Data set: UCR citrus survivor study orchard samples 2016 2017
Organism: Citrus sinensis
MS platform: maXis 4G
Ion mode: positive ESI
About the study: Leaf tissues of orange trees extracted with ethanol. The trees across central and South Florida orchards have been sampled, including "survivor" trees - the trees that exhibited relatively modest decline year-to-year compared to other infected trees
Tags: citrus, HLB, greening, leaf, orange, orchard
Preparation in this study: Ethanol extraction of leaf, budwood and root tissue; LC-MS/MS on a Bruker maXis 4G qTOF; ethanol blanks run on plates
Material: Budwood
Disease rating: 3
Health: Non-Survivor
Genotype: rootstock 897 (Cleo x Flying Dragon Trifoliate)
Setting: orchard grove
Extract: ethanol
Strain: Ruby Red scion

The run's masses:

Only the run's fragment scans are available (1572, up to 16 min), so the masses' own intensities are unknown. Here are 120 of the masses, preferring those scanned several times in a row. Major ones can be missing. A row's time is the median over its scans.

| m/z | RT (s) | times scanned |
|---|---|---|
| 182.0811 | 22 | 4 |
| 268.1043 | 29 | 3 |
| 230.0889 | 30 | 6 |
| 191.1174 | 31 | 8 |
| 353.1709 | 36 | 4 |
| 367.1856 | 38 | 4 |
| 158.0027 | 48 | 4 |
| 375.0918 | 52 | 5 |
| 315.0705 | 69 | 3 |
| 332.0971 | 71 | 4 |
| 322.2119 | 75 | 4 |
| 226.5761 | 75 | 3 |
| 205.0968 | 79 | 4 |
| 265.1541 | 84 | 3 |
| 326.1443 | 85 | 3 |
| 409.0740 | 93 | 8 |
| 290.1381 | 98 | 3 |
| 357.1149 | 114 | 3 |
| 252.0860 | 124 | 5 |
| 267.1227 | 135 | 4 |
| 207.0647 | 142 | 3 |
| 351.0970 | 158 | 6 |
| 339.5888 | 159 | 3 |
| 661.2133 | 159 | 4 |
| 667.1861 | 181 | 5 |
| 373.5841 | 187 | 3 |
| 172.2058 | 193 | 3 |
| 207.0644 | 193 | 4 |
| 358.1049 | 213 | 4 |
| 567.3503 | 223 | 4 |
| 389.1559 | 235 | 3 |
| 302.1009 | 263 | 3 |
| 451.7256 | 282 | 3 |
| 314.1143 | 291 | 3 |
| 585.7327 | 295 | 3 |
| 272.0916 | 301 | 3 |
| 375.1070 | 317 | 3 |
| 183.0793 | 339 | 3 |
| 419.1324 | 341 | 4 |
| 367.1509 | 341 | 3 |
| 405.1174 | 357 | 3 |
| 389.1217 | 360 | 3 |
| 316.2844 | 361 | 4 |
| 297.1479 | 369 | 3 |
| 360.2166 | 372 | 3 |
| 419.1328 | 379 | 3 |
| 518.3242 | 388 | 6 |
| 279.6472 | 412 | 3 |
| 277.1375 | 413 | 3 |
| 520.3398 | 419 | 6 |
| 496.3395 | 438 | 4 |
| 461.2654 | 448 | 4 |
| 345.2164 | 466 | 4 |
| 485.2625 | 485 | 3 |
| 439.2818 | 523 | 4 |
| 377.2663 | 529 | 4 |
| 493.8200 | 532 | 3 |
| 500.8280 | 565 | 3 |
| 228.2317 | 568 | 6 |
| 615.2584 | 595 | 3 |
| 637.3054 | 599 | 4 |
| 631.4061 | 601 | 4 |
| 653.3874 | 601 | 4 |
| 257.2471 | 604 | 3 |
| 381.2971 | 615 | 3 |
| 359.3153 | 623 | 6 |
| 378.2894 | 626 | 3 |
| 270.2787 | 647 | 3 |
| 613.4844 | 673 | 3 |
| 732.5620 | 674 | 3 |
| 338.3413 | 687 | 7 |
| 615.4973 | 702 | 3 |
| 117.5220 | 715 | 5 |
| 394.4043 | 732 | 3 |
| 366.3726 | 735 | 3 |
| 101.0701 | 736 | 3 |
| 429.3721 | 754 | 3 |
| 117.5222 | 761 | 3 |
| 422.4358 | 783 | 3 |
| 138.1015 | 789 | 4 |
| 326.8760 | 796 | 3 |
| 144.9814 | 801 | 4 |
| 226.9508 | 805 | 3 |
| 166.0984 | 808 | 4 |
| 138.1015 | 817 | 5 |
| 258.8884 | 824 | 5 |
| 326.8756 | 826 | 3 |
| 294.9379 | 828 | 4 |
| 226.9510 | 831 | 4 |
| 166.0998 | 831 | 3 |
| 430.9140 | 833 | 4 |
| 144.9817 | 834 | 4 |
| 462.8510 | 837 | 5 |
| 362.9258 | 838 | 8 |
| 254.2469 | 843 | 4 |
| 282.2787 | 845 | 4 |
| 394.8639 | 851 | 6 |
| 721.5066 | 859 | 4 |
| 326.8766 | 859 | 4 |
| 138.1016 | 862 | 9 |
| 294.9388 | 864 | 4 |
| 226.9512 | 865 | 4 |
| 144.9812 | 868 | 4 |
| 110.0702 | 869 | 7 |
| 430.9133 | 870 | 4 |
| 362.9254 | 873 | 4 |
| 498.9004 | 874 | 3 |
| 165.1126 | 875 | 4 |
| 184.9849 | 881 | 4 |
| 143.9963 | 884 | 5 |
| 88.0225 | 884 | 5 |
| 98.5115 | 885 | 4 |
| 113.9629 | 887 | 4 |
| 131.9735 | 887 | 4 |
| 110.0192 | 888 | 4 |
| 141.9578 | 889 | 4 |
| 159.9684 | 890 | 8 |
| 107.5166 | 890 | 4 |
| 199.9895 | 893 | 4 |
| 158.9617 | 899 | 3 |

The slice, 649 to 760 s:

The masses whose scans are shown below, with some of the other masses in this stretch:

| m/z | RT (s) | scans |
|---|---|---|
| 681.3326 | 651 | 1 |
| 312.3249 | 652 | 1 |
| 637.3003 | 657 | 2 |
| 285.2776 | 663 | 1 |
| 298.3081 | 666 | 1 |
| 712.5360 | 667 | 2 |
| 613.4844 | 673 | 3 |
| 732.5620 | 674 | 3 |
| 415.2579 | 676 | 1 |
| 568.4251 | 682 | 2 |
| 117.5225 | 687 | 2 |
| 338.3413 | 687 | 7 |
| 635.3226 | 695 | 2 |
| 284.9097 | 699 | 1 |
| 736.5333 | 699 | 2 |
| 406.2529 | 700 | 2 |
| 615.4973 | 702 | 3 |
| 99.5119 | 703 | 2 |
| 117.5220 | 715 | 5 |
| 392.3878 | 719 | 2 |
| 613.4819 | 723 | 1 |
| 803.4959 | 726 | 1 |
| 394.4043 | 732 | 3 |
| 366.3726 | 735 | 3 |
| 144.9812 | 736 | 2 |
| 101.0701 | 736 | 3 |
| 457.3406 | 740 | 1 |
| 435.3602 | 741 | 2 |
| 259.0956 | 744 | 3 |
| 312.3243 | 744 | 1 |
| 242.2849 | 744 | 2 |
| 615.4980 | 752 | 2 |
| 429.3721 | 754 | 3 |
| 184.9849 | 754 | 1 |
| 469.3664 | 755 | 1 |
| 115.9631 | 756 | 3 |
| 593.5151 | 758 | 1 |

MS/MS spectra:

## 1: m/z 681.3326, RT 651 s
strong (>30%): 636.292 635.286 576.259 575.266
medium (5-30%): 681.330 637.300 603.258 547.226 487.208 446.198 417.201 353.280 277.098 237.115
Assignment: Tentative composition C39H45N4O7+.
Peak assignments:
  417.201: C22H29N2O6+
  575.266: C35H35N4O4+ (loss of C4H10O3)
  603.258: C36H35N4O5+
  635.286: C37H39N4O6+ (loss of C2H6O)
  637.300: C37H41N4O6+ (loss of C2H4O)
  681.330: precursor

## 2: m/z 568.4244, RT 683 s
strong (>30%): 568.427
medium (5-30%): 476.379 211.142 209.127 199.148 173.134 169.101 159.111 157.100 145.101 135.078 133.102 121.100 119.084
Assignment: Low-mass fragments fit 169.101 C13H13+, 145.101 C11H13+, 133.102 C10H13+. No confident formula. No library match.

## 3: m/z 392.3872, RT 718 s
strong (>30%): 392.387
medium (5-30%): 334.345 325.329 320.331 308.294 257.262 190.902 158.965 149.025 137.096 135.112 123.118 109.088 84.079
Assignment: Low-mass fragments fit 135.112 C5H15N2O2+, 123.118 C9H15+. No confident formula. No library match.

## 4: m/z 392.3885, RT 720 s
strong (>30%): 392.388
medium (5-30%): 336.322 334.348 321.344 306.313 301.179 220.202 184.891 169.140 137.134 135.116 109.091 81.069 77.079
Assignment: Tentative composition C26H50NO+.

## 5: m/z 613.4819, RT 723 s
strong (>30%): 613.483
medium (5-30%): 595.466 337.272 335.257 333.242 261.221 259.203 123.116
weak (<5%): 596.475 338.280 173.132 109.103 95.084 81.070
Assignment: Ion C39H65O5+, likely [M+H]+ of C39H64O5; structure open.
Peak assignments:
  81.070: C6H9+
  95.084: C7H11+
  123.116: C9H15+
  173.132: C13H17+
  259.203: C18H27O+
  261.221: C18H29O+
  333.242: C21H33O3+
  335.257: C21H35O3+
  337.272: C21H37O3+
  595.466: C39H63O4+ (loss of H2O)
  613.483: precursor

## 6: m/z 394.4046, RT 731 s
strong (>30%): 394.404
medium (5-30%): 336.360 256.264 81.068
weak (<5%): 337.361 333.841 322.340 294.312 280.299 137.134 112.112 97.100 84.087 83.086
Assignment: Tentative composition C26H52NO+.
Peak assignments:
  83.086: C6H11+
  97.100: C7H13+
  112.112: C7H14N+
  256.264: C16H34NO+ (loss of C10H18)
  280.299: C19H38N+ (loss of C7H14O)
  294.312: C20H40N+ (loss of C6H12O)
  336.360: C23H46N+ (loss of C3H6O)
  394.404: precursor

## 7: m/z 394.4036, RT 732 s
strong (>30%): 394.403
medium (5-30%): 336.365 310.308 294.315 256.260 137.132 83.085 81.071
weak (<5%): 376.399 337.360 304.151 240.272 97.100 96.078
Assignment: Tentative composition C26H52NO+.

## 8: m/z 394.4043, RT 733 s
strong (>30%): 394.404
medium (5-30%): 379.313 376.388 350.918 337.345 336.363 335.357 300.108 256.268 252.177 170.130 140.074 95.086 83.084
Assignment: Tentative composition C26H52NO+.

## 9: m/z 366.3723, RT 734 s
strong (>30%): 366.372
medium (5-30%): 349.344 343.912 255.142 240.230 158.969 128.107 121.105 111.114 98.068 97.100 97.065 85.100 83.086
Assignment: Tentatively the lipid FA 24:1 amide (C24H47NO, [M+H]+).

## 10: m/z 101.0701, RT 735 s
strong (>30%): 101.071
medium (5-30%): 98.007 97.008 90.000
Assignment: Tentative composition C4H9N2O+. A better scan would help confirm this.

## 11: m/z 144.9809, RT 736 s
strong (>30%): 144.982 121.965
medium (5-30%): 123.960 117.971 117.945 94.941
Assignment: Tentative composition C2H7ClO3P+. A better scan would help confirm this. Much of the strong signal is not assigned to this ion.

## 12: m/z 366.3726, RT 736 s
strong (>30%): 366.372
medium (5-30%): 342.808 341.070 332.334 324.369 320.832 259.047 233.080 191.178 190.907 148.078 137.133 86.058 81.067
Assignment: The ion is C24H48NO+. A better scan would help confirm this.

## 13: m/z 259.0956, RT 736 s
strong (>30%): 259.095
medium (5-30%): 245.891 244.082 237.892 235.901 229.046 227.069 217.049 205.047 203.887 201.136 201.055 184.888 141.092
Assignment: Tentative composition C15H15O4+.

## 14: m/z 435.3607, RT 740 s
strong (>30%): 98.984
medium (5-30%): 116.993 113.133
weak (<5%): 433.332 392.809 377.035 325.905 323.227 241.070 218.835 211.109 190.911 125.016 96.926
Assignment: Tentatively Tris(2-ethylhexyl)phosphate, CCCCC(CC)COP(=O)(OCC(CC)CCCC)OCC(CC)CCCC (C24H51O4P, [M+H]+). Class: Organic phosphoric acids and derivatives.
Peak assignments:
  98.984: H4O4P+
  113.133: C8H17+
  211.109: C8H20O4P+
Candidates for C24H51O4P [M+H]+, with the chance of each:
  Tris(2-ethylhexyl)phosphate, CCCCC(CC)COP(=O)(OCC(CC)CCCC)OCC(CC)CCCC 57%
  none of these 43%

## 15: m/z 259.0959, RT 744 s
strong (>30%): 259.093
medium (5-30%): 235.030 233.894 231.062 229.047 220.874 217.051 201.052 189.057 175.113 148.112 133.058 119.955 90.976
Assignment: Tentative composition C15H15O4+.

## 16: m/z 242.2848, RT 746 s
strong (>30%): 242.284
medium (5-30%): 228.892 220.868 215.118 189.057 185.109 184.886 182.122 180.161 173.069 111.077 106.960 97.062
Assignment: The ion is C16H36N+. A better scan would help confirm this.

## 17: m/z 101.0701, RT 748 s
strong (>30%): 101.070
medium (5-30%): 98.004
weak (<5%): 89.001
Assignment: Tentative composition C4H9N2O+. A better scan would help confirm this.

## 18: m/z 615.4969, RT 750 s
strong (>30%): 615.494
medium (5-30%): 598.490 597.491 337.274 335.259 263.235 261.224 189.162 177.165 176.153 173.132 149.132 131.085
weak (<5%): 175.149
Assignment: Ion C39H67O5+, likely [M+H]+ of C39H66O5; structure open.
Peak assignments:
  131.085: C10H11+
  149.132: C11H17+
  173.132: C13H17+
  177.165: C13H21+
  189.162: C14H21+
  263.235: C18H31O+
  335.259: C21H35O3+
  337.274: C21H37O3+
  615.494: precursor

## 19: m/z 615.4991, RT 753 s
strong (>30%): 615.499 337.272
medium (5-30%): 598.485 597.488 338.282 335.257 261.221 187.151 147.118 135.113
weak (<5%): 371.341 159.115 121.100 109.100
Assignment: Ion C39H67O5+, likely [M+H]+ of C39H66O5; structure open.
Peak assignments:
  109.100: C8H13+
  121.100: C9H13+
  147.118: C11H15+
  261.221: C18H29O+
  335.257: C21H35O3+
  337.272: C21H37O3+
  597.488: C39H65O4+ (loss of H2O)
  615.499: precursor

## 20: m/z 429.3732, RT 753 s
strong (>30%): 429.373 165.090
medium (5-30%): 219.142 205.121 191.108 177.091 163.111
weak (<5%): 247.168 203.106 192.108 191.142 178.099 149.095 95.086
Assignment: Ion C29H49O2+, likely [M+H]+ of C29H48O2; structure open. Class: Prenol lipids.
Peak assignments:
  95.086: C7H11+
  149.095: C10H13O+
  163.111: C11H15O+
  165.090: C10H13O2+
  177.091: C11H13O2+
  191.142: C13H19O+
  203.106: C13H15O2+
  205.121: C13H17O2+
  247.168: C16H23O2+ (loss of C13H26)
  429.373: precursor

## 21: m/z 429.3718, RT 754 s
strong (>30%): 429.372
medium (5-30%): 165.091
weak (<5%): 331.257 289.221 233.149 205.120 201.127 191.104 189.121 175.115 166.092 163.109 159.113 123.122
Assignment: Tentative composition C29H49O2+.
Peak assignments:
  165.091: C10H13O2+
  191.104: C12H15O2+
  201.127: C14H17O+
  205.120: C13H17O2+
  429.372: precursor

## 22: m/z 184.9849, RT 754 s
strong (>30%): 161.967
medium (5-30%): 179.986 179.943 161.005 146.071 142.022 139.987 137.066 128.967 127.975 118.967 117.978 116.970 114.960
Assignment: Reads as inorganic or metal-containing ion. A better scan would help confirm this.

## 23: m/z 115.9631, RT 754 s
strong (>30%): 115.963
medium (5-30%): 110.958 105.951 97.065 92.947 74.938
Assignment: Reads as inorganic or metal-containing ion. A better scan would help confirm this.

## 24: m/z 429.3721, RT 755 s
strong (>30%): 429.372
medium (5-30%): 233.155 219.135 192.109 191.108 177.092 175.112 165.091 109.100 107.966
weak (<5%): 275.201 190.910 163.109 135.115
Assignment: Tentative composition C29H49O2+.

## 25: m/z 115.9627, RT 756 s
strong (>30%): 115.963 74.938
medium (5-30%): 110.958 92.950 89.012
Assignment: Reads as inorganic or metal-containing ion. A better scan would help confirm this.

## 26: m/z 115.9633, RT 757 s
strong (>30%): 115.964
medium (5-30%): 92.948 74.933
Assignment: Reads as inorganic or metal-containing ion. A better scan would help confirm this.

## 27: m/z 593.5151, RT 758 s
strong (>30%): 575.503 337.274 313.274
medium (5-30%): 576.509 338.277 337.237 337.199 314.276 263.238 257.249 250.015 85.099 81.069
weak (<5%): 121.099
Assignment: Ion C37H69O5+, likely [M+H]+ of C37H68O5; structure open.
Peak assignments:
  81.069: C6H9+
  121.099: C9H13+
  263.238: C18H31O+
  313.274: C19H37O3+
  337.237: C20H33O4+
  337.274: C21H37O3+
  575.503: C37H67O4+ (loss of H2O)

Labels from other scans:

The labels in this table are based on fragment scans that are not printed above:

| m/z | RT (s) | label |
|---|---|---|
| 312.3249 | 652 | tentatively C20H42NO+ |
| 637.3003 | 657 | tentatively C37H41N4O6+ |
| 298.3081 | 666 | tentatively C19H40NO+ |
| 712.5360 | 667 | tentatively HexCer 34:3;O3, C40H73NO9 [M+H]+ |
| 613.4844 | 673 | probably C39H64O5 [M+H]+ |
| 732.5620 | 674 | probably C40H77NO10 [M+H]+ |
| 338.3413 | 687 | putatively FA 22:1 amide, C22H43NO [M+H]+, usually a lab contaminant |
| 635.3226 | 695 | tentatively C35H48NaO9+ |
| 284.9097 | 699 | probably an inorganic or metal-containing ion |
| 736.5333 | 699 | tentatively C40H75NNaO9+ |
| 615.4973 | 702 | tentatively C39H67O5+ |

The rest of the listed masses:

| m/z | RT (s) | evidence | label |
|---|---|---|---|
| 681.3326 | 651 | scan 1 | tentatively C39H45N4O7+ |
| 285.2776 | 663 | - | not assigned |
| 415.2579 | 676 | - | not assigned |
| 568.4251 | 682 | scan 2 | not assigned |
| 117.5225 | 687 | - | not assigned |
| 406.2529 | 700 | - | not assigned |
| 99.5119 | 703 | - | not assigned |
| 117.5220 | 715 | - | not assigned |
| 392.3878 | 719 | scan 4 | tentatively C26H50NO+ |
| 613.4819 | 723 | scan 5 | probably C39H64O5 [M+H]+ |
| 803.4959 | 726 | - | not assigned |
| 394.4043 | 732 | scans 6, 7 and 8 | tentatively C26H52NO+ |
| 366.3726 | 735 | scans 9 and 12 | tentatively FA 24:1 amide, C24H47NO [M+H]+, usually a lab contaminant |
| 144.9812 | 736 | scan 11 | tentatively C2H7ClO3P+ (the spectrum may be mixed) |
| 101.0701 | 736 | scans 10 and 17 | tentatively C4H9N2O+ |
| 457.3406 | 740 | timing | probably [M+Na]+ of the molecule that gives 435.3602 (tentatively Tris(2-ethylhexyl)phosphate), usually a lab contaminant |
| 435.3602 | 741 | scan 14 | tentatively Tris(2-ethylhexyl)phosphate, C24H51O4P [M+H]+, usually a lab contaminant |
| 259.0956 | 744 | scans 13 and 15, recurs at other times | tentatively C15H15O4+ (perhaps background, or a peak's tail) |
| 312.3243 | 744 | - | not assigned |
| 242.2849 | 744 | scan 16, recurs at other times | probably C16H36N+ (perhaps background, or a peak's tail) |
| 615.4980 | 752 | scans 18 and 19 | probably C39H66O5 [M+H]+ |
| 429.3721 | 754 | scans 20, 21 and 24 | probably C29H48O2 [M+H]+ |
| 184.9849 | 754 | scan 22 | probably an inorganic or metal-containing ion |
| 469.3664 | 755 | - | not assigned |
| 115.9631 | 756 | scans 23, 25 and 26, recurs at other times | probably an inorganic or metal-containing ion (perhaps background, or a peak's tail) |
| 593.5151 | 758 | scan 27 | probably C37H68O5 [M+H]+ |

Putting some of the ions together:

- At 741 s, 2 masses probably come from one molecule, tentatively Tris(2-ethylhexyl)phosphate (C24H51O4P), usually a lab contaminant: 435.3602 [M+H]+ and 457.3406 [M+Na]+.